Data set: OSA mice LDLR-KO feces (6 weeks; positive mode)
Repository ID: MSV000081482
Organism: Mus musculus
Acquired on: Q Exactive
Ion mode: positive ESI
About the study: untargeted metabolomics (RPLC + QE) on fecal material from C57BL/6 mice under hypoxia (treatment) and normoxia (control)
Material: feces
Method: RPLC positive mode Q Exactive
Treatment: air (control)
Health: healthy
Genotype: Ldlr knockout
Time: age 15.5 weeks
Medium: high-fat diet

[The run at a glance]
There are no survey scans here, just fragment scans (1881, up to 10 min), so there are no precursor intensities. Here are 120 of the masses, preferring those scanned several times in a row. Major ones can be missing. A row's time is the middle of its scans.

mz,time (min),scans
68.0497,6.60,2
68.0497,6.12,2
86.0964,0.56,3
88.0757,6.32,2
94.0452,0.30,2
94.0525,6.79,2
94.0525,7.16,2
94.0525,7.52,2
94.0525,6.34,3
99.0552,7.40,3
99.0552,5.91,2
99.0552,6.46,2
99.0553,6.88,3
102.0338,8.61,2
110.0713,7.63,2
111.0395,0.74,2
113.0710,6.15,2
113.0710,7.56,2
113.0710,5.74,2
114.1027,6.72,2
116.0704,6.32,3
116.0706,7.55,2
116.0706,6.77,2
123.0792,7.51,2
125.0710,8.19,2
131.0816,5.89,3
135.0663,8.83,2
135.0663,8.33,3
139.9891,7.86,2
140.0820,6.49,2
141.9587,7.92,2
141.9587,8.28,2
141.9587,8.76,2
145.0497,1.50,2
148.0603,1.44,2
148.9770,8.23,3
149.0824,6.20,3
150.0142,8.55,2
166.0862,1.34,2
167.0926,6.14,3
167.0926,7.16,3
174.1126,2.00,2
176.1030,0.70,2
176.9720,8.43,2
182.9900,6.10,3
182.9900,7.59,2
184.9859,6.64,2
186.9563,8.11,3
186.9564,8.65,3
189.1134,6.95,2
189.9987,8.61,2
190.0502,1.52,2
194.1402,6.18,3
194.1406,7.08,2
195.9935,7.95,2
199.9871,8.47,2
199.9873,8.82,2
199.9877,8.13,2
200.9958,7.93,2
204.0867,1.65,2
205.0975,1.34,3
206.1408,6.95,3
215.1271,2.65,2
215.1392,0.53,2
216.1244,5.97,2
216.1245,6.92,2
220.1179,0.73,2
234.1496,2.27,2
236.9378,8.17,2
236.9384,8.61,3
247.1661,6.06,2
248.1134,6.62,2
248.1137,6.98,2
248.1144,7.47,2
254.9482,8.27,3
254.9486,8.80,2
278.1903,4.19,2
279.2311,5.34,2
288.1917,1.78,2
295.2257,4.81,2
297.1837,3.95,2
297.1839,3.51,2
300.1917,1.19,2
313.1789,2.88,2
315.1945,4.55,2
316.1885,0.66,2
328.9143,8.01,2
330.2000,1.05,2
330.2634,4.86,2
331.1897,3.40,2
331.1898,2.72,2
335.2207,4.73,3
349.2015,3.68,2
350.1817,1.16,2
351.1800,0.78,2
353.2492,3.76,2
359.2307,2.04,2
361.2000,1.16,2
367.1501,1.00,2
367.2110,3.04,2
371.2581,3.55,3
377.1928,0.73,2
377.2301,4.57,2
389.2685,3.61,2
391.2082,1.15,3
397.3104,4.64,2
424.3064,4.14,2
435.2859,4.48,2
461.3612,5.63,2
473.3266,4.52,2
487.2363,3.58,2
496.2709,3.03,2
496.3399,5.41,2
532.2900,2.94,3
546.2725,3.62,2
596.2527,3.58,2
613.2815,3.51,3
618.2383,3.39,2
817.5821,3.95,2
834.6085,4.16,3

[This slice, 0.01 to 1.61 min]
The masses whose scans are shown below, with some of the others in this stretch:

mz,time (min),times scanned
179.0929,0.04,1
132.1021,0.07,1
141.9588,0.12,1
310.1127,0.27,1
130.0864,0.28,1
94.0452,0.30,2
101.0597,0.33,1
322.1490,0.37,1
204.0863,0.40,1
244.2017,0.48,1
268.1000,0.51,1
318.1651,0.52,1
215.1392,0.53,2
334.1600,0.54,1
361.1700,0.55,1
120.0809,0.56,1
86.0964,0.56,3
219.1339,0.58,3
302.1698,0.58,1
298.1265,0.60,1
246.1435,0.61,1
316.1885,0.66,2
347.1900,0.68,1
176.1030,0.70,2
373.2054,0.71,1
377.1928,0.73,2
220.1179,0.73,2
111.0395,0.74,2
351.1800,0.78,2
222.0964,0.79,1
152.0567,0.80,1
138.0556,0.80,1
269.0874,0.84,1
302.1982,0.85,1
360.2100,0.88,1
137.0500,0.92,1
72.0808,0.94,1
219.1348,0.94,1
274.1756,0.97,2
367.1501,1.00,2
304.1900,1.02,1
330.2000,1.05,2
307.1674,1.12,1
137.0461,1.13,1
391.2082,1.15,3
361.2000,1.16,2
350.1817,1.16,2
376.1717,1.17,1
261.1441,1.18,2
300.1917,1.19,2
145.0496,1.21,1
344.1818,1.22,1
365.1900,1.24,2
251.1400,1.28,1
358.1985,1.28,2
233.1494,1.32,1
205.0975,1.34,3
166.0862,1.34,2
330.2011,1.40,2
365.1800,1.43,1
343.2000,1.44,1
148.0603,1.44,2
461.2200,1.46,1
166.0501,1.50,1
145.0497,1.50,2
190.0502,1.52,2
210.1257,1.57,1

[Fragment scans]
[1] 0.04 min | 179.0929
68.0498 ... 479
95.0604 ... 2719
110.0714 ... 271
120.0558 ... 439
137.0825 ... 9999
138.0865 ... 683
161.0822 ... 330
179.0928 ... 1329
Ion formula C8H11N4O+; adduct and structure open.
Peaks:
68.0498 C4H6N+
95.0604 C5H7N2+
120.0558 C6H6N3+
137.0825 C6H9N4+
179.0928 C8H11N4O+ (precursor)

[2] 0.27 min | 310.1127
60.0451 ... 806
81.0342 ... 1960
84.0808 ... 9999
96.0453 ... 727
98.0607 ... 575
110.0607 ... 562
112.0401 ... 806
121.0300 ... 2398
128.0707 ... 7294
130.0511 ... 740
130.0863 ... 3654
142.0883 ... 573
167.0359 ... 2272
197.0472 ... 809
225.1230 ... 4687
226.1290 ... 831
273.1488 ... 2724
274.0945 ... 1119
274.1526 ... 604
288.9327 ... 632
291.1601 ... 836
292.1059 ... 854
Likely formula C11H19NO9 ([M+H]+, ion C11H20NO9+). Likely class: Organooxygen compounds.
Peaks:
60.0451 C2H6NO+
81.0342 C5H5O+
84.0808 C5H10N+
96.0453 C5H6NO+
98.0607 C5H8NO+
110.0607 C6H8NO+
112.0401 C5H6NO2+
128.0707 C6H10NO2+
130.0863 C6H12NO2+
Candidates for C11H19NO9 [M+H]+, with the chance of each:
24% N-acetylneuraminate, CC(=O)NC1C(O)CC(O)(C(=O)O)OC1C(O)C(O)CO
15% CC(=O)NC(C(O)C(O)CO)C1OC(O)(C(=O)O)CC1O
8% Aceneuramic acid, CC(=O)NC(C(O)CC(=O)C(=O)O)C(O)C(O)C(O)CO
53% none of these

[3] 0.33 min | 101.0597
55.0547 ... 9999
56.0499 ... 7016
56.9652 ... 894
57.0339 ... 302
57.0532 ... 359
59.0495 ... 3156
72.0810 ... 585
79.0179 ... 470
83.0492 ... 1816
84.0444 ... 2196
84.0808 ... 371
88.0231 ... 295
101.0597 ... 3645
Likely formula C5H8O2 ([M+H]+, ion C5H9O2+).
Peaks:
55.0547 C4H7+
59.0495 C3H7O+
83.0492 C5H7O+
101.0597 C5H9O2+ (precursor)
Candidates for C5H8O2 [M+H]+, with the chance of each:
49% 5-valerolactone, O=C1CCCCO1
5% 4-pentenoic acid, C=CCCC(=O)O
5% Gamma-Valerolactone, CC1CCC(=O)O1
3% Glutaraldehyde, O=CCCCC=O
38% none of these

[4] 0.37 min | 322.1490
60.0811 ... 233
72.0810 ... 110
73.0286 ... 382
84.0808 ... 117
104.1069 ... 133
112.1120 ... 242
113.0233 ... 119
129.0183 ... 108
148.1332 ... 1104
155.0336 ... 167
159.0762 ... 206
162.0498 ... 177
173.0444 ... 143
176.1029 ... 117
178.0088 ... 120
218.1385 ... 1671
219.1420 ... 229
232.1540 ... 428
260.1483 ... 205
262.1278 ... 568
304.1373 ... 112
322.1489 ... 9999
Ion formula probably C13H24NO8+.
Peaks:
60.0811 C3H10N+
72.0810 C4H10N+
73.0286 C3H5O2+
84.0808 C5H10N+
104.1069 C5H14NO+
112.1120 C7H14N+
113.0233 C5H5O3+
129.0183 C5H5O4+
148.1332 C7H18NO2+
155.0336 C7H7O4+
173.0444 C7H9O5+
218.1385 C10H20NO4+
232.1540 C11H22NO4+
260.1483 C12H22NO5+
262.1278 C11H20NO6+
304.1373 C13H22NO7+
322.1489 C13H24NO8+ (precursor)

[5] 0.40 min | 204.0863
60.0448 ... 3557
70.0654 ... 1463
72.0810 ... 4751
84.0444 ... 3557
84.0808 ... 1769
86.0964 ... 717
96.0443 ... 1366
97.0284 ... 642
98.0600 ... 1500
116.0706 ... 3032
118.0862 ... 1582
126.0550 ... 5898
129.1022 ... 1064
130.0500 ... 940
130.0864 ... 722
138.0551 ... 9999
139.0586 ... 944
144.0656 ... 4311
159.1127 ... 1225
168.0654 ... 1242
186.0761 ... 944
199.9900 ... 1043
Ion formula C8H14NO5+; adduct and structure open. Likely class: Organooxygen compounds. May be an in-source fragment.
Peaks:
60.0448 C2H6NO+
70.0654 C4H8N+
72.0810 C4H10N+
84.0444 C4H6NO+
84.0808 C5H10N+
86.0964 C5H12N+
96.0443 C5H6NO+
97.0284 C5H5O2+
98.0600 C5H8NO+
116.0706 C5H10NO2+
118.0862 C5H12NO2+
126.0550 C6H8NO2+
130.0500 C5H8NO3+
130.0864 C6H12NO2+
138.0551 C7H8NO2+
144.0656 C6H10NO3+
168.0654 C8H10NO3+
186.0761 C8H12NO4+

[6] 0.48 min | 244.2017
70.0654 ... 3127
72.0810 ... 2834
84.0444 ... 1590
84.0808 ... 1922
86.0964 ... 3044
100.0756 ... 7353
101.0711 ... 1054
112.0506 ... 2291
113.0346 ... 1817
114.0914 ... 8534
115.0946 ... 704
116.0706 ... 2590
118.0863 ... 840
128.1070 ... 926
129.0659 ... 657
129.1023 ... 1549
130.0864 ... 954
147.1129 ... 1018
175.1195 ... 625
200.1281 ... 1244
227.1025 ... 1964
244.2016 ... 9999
Ion formula C12H26N3O2+; adduct and structure open.
Peaks:
70.0654 C4H8N+
72.0810 C4H10N+
84.0444 C4H6NO+
84.0808 C5H10N+
86.0964 C5H12N+
100.0756 C5H10NO+
101.0711 C4H9N2O+
112.0506 C4H6N3O+
113.0346 C4H5N2O2+
114.0914 C6H12NO+
116.0706 C5H10NO2+
118.0863 C5H12NO2+
128.1070 C7H14NO+
129.0659 C5H9N2O2+
129.1023 C6H13N2O+
130.0864 C6H12NO2+
147.1129 C6H15N2O2+
244.2016 C12H26N3O2+ (precursor)

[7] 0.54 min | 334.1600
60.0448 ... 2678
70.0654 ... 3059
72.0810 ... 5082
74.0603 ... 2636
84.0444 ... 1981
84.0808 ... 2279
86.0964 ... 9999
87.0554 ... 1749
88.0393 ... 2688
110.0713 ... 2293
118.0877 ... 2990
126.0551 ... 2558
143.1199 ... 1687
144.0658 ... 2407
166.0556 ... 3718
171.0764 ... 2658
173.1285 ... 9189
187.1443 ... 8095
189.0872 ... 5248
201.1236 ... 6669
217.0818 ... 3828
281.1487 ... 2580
Likely formula C13H23N3O7 ([M+H]+, ion C13H24N3O7+).
Peaks:
60.0448 C2H6NO+
70.0654 C4H8N+
72.0810 C4H10N+
74.0603 C3H8NO+
84.0444 C4H6NO+
84.0808 C5H10N+
86.0964 C5H12N+
87.0554 C3H7N2O+
88.0393 C3H6NO2+
110.0713 C5H8N3+
126.0551 C6H8NO2+
144.0658 C6H10NO3+
171.0764 C7H11N2O3+
173.1285 C8H17N2O2+
187.1443 C9H19N2O2+
189.0872 C7H13N2O4+
201.1236 C9H17N2O3+
217.0818 C8H13N2O5+

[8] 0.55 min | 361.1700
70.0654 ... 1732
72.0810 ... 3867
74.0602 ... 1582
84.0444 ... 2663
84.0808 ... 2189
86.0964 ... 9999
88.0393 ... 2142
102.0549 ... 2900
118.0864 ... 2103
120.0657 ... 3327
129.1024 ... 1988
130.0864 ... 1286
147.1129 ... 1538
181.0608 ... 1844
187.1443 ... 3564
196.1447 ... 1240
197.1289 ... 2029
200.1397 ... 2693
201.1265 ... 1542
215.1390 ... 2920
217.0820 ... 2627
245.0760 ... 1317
Likely formula C14H24N4O7 ([M+H]+, ion C14H25N4O7+).
Peaks:
70.0654 C4H8N+
72.0810 C4H10N+
74.0602 C3H8NO+
84.0444 C4H6NO+
84.0808 C5H10N+
86.0964 C5H12N+
88.0393 C3H6NO2+
102.0549 C4H8NO2+
118.0864 C5H12NO2+
120.0657 C4H10NO3+
129.1024 C6H13N2O+
130.0864 C6H12NO2+
147.1129 C6H15N2O2+
181.0608 C8H9N2O3+
187.1443 C9H19N2O2+
196.1447 C10H18N3O+
197.1289 C10H17N2O2+
200.1397 C9H18N3O2+
201.1265 C12H15N3+•
215.1390 C10H19N2O3+
217.0820 C8H13N2O5+
245.0760 C9H13N2O6+

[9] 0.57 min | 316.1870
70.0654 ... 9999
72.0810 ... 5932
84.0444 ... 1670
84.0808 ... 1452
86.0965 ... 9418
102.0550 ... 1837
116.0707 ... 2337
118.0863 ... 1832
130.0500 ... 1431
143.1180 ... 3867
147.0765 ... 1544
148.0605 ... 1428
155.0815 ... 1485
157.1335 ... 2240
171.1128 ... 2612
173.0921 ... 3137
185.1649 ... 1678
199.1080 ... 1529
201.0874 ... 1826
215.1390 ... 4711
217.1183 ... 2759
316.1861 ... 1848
Likely formula C14H25N3O5 ([M+H]+, ion C14H26N3O5+).
Peaks:
70.0654 C4H8N+
72.0810 C4H10N+
84.0444 C4H6NO+
84.0808 C5H10N+
86.0965 C5H12N+
102.0550 C4H8NO2+
116.0707 C5H10NO2+
118.0863 C5H12NO2+
130.0500 C5H8NO3+
143.1180 C7H15N2O+
147.0765 C5H11N2O3+
148.0605 C5H10NO4+
155.0815 C7H11N2O2+
157.1335 C8H17N2O+
171.1128 C8H15N2O2+
173.0921 C7H13N2O3+
185.1649 C10H21N2O+
199.1080 C9H15N2O3+
201.0874 C8H13N2O4+
215.1390 C10H19N2O3+
217.1183 C9H17N2O4+
316.1861 C14H26N3O5+ (precursor)

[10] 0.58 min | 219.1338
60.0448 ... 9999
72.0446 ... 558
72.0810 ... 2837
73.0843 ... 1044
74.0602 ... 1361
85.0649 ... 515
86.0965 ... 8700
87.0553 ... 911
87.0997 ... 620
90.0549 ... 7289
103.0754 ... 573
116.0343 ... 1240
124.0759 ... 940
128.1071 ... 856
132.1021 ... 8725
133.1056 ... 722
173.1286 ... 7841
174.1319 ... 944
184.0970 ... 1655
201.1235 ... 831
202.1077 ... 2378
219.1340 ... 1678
Formula C9H18N2O4, ion [M+H]+. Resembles Serylleucine (CC(C)CC(NC(=O)C(N)CO)C(=O)O) but not peak for peak; possibly an isomer. Alternative with the same formula: Ser-Ile (CCC(C)C(NC(=O)C(N)CO)C(=O)O). Class: Organic acids and derivatives / Carboxylic acids and derivatives.
Peaks:
60.0448 C2H6NO+
72.0810 C4H10N+
74.0602 C3H8NO+
86.0965 C5H12N+
87.0553 C3H7N2O+
128.1071 C7H14NO+
132.1021 C6H14NO2+
173.1286 C8H17N2O2+
201.1235 C9H17N2O3+
219.1340 C9H19N2O4+ (precursor)

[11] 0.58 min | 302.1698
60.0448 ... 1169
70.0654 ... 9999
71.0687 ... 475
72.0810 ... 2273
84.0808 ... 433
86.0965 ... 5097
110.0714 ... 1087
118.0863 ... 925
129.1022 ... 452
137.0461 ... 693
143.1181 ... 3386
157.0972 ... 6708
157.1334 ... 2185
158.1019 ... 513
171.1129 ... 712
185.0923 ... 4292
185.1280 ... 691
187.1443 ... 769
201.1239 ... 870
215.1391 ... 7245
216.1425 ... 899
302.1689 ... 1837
Likely formula C13H23N3O5 ([M+H]+, ion C13H24N3O5+).
Peaks:
60.0448 C2H6NO+
70.0654 C4H8N+
72.0810 C4H10N+
84.0808 C5H10N+
86.0965 C5H12N+
110.0714 C5H8N3+
118.0863 C5H12NO2+
129.1022 C6H13N2O+
143.1181 C7H15N2O+
157.0972 C7H13N2O2+
157.1334 C8H17N2O+
171.1129 C8H15N2O2+
185.0923 C8H13N2O3+
185.1280 C9H17N2O2+
187.1443 C9H19N2O2+
201.1239 C9H17N2O3+
215.1391 C10H19N2O3+
302.1689 C13H24N3O5+ (precursor)
Candidates for C13H23N3O5 [M+H]+, with the chance of each:
9% Ser-Pro-Val, CC(C)C(NC(=O)C1CCCN1C(=O)C(N)CO)C(=O)O
5% Pro-Ser-Val, CC(C)C(NC(=O)C(CO)NC(=O)C1CCCN1)C(=O)O
86% none of these

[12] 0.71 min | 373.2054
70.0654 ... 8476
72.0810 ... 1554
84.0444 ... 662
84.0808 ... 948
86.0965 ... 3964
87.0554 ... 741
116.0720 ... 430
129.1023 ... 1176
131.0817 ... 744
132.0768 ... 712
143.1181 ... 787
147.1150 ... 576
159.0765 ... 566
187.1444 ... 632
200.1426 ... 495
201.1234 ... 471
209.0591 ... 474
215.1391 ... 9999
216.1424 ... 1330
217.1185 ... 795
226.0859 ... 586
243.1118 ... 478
Likely formula C16H28N4O6 ([M+H]+, ion C16H29N4O6+).
Peaks:
70.0654 C4H8N+
72.0810 C4H10N+
84.0444 C4H6NO+
84.0808 C5H10N+
86.0965 C5H12N+
87.0554 C3H7N2O+
129.1023 C6H13N2O+
131.0817 C5H11N2O2+
132.0768 C4H10N3O2+
143.1181 C7H15N2O+
159.0765 C6H11N2O3+
187.1444 C9H19N2O2+
200.1426 C14H18N+
201.1234 C9H17N2O3+
215.1391 C10H19N2O3+
217.1185 C9H17N2O4+
226.0859 C14H12NO2+
243.1118 C14H15N2O2+

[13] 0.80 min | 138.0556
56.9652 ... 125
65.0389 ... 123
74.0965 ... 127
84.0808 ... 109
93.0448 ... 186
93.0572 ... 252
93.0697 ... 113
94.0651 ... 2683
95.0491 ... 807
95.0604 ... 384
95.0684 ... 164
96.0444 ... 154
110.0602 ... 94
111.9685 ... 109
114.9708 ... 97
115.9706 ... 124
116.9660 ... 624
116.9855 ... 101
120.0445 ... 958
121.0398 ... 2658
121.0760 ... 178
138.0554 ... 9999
Ion formula C7H8NO2+; adduct and structure open.
Peaks:
65.0389 C5H5+
94.0651 C6H8N+
95.0491 C6H7O+
96.0444 C5H6NO+
120.0445 C7H6NO+
138.0554 C7H8NO2+ (precursor)

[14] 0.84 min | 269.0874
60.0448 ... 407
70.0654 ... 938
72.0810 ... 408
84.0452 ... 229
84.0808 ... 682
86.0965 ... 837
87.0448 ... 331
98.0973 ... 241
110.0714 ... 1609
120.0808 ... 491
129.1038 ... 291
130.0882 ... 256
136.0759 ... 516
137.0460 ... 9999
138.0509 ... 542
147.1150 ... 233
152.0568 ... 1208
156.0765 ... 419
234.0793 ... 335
Tentatively Inosine, O=c1nc[nH]c2c1ncn2C1OC(CO)C(O)C1O (C10H12N4O5, [M+H]+). Likely class: Purine nucleosides.
Peaks:
60.0448 C2H6NO+
70.0654 C4H8N+
72.0810 C4H10N+
84.0808 C5H10N+
110.0714 C5H8N3+
120.0808 C8H10N+
136.0759 C8H10NO+
137.0460 C5H5N4O+
156.0765 C6H10N3O2+
Candidates for C10H12N4O5 [M+H]+, with the chance of each:
68% Inosine, O=c1nc[nH]c2c1ncn2C1OC(CO)C(O)C1O
4% Allopurinol riboside, OCC1OC(n2ncc3c(O)ncnc32)C(O)C1O
28% none of these

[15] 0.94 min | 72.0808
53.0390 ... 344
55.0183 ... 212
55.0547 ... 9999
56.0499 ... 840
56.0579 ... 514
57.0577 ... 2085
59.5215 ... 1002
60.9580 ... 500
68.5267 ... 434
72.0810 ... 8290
Ion formula probably C4H10N+. May be an in-source fragment.
Peaks:
55.0547 C4H7+
56.0499 C3H6N+
72.0810 C4H10N+ (precursor)

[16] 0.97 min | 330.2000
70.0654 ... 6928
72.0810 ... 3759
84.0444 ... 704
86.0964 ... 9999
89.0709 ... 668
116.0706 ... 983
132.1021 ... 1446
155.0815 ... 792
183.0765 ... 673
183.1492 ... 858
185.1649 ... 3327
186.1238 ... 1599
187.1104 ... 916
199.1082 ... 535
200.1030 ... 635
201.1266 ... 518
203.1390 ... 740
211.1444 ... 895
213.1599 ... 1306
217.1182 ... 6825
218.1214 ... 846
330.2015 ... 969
Likely formula C15H27N3O5 ([M+H]+, ion C15H28N3O5+).
Peaks:
70.0654 C4H8N+
72.0810 C4H10N+
84.0444 C4H6NO+
86.0964 C5H12N+
89.0709 C3H9N2O+
116.0706 C5H10NO2+
132.1021 C6H14NO2+
155.0815 C7H11N2O2+
183.0765 C8H11N2O3+
183.1492 C10H19N2O+
185.1649 C10H21N2O+
186.1238 C8H16N3O2+
187.1104 C13H15O+
199.1082 C9H15N2O3+
200.1030 C8H14N3O3+
201.1266 C14H17O+
203.1390 C9H19N2O3+
211.1444 C11H19N2O2+
213.1599 C11H21N2O2+
217.1182 C9H17N2O4+
330.2015 C15H28N3O5+ (precursor)
Candidates for C15H27N3O5 [M+H]+, with the chance of each:
10% Ile-Pro-Thr, CCC(C)C(N)C(=O)N1CCCC1C(=O)NC(C(=O)O)C(C)O
6% Leu-Pro-Thr, CC(C)CC(N)C(=O)N1CCCC1C(=O)NC(C(=O)O)C(C)O
84% none of these

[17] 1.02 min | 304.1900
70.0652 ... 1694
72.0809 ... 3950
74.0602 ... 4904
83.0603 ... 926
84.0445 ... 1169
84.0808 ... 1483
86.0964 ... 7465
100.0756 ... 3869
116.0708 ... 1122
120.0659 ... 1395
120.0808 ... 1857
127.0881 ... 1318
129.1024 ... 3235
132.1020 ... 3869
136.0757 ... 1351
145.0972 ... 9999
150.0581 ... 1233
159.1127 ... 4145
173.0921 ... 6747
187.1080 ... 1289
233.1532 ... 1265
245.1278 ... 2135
By mass alone: 120.0808 C8H10N+, 120.0659 C4H10NO3+, 116.0708 C5H10NO2+, 86.0964 C5H12N+, 84.0808 C5H10N+, 84.0445 C4H6NO+, 83.0603 C4H7N2+, 74.0602 C3H8NO+, 72.0809 C4H10N+, 70.0652 C4H8N+.

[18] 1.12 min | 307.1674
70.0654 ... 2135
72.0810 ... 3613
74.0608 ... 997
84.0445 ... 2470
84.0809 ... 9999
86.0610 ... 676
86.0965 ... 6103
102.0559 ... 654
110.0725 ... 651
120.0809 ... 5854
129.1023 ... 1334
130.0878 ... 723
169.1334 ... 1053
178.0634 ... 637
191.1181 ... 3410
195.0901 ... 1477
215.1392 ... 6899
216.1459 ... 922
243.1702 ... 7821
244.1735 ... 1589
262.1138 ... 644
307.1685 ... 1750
By mass alone: 120.0809 C8H10N+, 102.0559 C4H8NO2+, 86.0965 C5H12N+, 86.0610 C4H8NO+, 84.0809 C5H10N+, 84.0445 C4H6NO+, 74.0608 C3H8NO+, 72.0810 C4H10N+, 70.0654 C4H8N+. Tentative formulas, best first: C13H27N2O4S+ 0.13.

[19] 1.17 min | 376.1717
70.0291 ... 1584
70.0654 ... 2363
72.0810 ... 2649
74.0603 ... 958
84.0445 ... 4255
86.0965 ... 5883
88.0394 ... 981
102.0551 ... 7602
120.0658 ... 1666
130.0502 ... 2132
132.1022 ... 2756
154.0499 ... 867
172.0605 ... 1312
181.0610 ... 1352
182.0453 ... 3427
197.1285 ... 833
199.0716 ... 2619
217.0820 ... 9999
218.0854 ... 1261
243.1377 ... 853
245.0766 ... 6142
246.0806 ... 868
Likely formula C15H25N3O8 ([M+H]+, ion C15H26N3O8+).
Peaks:
70.0291 C3H4NO+
70.0654 C4H8N+
72.0810 C4H10N+
74.0603 C3H8NO+
84.0445 C4H6NO+
86.0965 C5H12N+
88.0394 C3H6NO2+
102.0551 C4H8NO2+
120.0658 C4H10NO3+
130.0502 C5H8NO3+
132.1022 C6H14NO2+
154.0499 C7H8NO3+
172.0605 C7H10NO4+
181.0610 C8H9N2O3+
182.0453 C8H8NO4+
197.1285 C10H17N2O2+
199.0716 C8H11N2O4+
217.0820 C8H13N2O5+
245.0766 C9H13N2O6+
Candidates for C15H25N3O8 [M+H]+, with the chance of each:
9% Asp-Glu-Ile, CCC(C)C(NC(=O)C(CCC(=O)O)NC(=O)C(N)CC(=O)O)C(=O)O
8% Asp-Glu-Leu, CC(C)CC(NC(=O)C(CCC(=O)O)NC(=O)C(N)CC(=O)O)C(=O)O
83% none of these

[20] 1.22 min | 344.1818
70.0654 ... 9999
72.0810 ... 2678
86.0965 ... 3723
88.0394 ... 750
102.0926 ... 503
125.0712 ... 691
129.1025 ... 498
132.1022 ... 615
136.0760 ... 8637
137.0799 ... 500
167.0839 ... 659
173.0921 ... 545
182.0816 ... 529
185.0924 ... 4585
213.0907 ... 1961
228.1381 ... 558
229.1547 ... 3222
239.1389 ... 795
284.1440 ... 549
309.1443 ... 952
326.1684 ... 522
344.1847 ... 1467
Tentatively Asp-Pro-Ile, CCC(C)C(NC(=O)C1CCCN1C(=O)C(N)CC(=O)O)C(=O)O or a related isomer (C15H25N3O6, [M+H]+).
Peaks:
70.0654 C4H8N+
72.0810 C4H10N+
86.0965 C5H12N+
88.0394 C3H6NO2+
125.0712 C6H9N2O+
129.1025 C6H13N2O+
132.1022 C6H14NO2+
136.0760 C8H10NO+
173.0921 C7H13N2O3+
182.0816 C9H12NO3+
185.0924 C8H13N2O3+
213.0907 C14H13O2+
229.1547 C11H21N2O3+
239.1389 C12H19N2O3+
309.1443 C15H21N2O5+
344.1847 C15H26N3O6+ (precursor)
Candidates for C15H25N3O6 [M+H]+, with the chance of each:
24% Asp-Pro-Ile, CCC(C)C(NC(=O)C1CCCN1C(=O)C(N)CC(=O)O)C(=O)O
16% Asp-Pro-Leu, CC(C)CC(NC(=O)C1CCCN1C(=O)C(N)CC(=O)O)C(=O)O
60% none of these

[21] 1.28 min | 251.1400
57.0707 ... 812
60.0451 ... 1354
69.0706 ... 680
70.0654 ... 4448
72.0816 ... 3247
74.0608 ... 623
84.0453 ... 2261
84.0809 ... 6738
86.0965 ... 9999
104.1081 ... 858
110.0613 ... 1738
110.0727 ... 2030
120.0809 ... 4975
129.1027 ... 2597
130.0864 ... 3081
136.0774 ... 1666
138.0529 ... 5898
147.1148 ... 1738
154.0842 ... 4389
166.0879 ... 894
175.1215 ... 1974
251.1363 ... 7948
By mass alone: 129.1027 C6H13N2O+, 120.0809 C8H10N+, 104.1081 C5H14NO+, 86.0965 C5H12N+, 84.0809 C5H10N+, 84.0453 C4H6NO+, 74.0608 C3H8NO+, 72.0816 C4H10N+, 70.0654 C4H8N+, 69.0706 C5H9+, 60.0451 C2H6NO+, 57.0707 C4H9+.

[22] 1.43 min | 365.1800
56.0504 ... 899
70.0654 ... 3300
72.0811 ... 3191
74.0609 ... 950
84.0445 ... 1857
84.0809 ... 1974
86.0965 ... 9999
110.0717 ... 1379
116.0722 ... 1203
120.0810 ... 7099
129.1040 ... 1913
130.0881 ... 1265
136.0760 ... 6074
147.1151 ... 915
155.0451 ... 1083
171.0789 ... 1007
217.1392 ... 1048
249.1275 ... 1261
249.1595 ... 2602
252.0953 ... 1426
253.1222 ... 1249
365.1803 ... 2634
Likely formula C15H26N4O5 ([M+Na]+, ion C15H26N4NaO5+). Likely class: Carboxylic acids and derivatives. This ion alone may not settle the call.
Peaks:
56.0504 C3H6N+
70.0654 C4H8N+
72.0811 C4H10N+
74.0609 C3H8NO+
84.0445 C4H6NO+
84.0809 C5H10N+
86.0965 C5H12N+
110.0717 C5H8N3+
120.0810 C8H10N+
136.0760 C8H10NO+
155.0451 C6H7N2O3+
249.1595 C14H21N2O2+
252.0953 C9H15N3NaO4+
365.1803 C15H26N4NaO5+ (precursor)

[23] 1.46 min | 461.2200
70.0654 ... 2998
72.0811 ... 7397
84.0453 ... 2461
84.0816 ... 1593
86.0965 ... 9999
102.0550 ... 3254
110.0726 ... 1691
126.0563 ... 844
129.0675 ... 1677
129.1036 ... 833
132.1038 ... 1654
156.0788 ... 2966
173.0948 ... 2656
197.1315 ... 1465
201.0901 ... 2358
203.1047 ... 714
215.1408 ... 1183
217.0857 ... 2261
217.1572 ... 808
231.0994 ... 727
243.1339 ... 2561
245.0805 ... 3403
By mass alone: 102.0550 C4H8NO2+, 86.0965 C5H12N+, 84.0816 C5H10N+, 84.0453 C4H6NO+, 72.0811 C4H10N+, 70.0654 C4H8N+.

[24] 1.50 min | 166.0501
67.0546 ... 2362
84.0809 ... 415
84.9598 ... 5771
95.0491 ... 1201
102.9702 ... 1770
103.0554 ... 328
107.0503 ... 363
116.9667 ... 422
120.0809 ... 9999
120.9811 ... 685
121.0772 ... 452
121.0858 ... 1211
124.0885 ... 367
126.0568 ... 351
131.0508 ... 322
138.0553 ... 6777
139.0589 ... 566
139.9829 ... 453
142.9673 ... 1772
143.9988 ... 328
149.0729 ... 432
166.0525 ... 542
Ion formula probably C8H8NO3+. This spectrum alone may not be enough to confirm it. Some main peaks are unassigned, so the spectrum may be mixed.

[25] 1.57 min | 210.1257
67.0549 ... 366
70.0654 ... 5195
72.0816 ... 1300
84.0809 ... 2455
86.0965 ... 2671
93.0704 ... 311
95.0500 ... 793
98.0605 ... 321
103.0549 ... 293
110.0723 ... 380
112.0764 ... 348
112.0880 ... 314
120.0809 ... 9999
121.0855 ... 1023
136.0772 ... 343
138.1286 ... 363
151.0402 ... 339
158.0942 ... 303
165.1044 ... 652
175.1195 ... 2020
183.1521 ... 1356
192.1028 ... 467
Tentative formulas, best first: C8H21NO3P+ 0.51. Under C8H21NO3P+: assigned ions: 120.0809 C8H10N+, 86.0965 C5H12N+, 84.0809 C5H10N+, 72.0816 C4H10N+, 70.0654 C4H8N+.

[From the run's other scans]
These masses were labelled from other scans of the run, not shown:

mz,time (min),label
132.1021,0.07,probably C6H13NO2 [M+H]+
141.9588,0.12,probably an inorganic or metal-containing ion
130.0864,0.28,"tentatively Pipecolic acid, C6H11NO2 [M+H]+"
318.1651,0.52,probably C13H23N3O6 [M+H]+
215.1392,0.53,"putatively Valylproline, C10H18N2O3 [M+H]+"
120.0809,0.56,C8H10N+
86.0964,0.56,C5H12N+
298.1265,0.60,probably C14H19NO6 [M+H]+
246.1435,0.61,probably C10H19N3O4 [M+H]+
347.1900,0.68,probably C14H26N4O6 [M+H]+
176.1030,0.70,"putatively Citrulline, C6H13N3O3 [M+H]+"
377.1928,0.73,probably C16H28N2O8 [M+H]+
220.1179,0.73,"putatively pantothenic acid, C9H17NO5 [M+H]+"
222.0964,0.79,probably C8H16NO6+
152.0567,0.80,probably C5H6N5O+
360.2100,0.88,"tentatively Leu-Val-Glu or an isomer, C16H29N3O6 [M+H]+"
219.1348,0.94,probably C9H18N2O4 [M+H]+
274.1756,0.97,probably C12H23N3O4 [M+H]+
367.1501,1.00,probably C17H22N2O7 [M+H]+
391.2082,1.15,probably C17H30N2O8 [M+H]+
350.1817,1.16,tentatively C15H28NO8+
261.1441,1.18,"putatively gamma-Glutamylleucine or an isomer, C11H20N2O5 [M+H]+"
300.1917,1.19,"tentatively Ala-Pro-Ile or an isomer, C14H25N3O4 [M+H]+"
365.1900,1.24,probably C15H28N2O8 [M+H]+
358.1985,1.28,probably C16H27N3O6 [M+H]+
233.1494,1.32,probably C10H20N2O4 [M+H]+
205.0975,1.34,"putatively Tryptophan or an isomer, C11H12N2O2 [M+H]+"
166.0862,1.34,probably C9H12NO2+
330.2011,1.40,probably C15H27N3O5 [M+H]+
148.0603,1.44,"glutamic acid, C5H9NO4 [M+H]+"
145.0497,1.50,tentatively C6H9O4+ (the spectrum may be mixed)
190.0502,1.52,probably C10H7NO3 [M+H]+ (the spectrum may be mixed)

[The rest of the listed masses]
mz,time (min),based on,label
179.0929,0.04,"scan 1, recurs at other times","C8H11N4O+ (perhaps background, or a peak's tail)"
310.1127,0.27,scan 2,probably C11H19NO9 [M+H]+
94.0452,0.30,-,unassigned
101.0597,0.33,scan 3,probably C5H8O2 [M+H]+
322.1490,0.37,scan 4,tentatively C13H24NO8+
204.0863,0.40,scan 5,C8H14NO5+
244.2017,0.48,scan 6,C12H26N3O2+
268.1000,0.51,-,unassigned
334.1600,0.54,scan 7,probably C13H23N3O7 [M+H]+
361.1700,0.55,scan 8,probably C14H24N4O7 [M+H]+
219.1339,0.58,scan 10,"tentatively Serylleucine or an isomer, C9H18N2O4 [M+H]+"
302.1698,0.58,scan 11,probably C13H23N3O5 [M+H]+
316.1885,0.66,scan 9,probably C14H25N3O5 [M+H]+
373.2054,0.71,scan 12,probably C16H28N4O6 [M+H]+
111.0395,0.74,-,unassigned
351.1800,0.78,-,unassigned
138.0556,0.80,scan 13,C7H8NO2+
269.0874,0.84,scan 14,"tentatively Inosine, C10H12N4O5 [M+H]+"
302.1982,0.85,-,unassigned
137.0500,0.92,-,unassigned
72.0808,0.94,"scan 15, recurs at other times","tentatively C4H10N+ (perhaps background, or a peak's tail)"
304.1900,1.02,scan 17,unassigned
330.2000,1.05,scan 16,probably C15H27N3O5 [M+H]+
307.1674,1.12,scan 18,unassigned
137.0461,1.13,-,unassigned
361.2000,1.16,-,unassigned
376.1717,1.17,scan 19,probably C15H25N3O8 [M+H]+
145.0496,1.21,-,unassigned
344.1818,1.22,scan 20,"tentatively Asp-Pro-Ile or an isomer, C15H25N3O6 [M+H]+"
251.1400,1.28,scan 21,unassigned
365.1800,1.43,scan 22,probably C15H26N4O5 [M+Na]+
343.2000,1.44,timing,probably [M+H]+ of the molecule that gives 365.1800 (C15H26N4O5)
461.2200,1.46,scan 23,unassigned
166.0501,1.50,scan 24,tentatively C8H8NO3+ (the spectrum may be mixed)
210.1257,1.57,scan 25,unassigned

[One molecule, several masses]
- At 1.43 min, 2 masses probably come from one molecule, C15H26N4O5: 365.1800 [M+Na]+ and 343.2000 [M+H]+.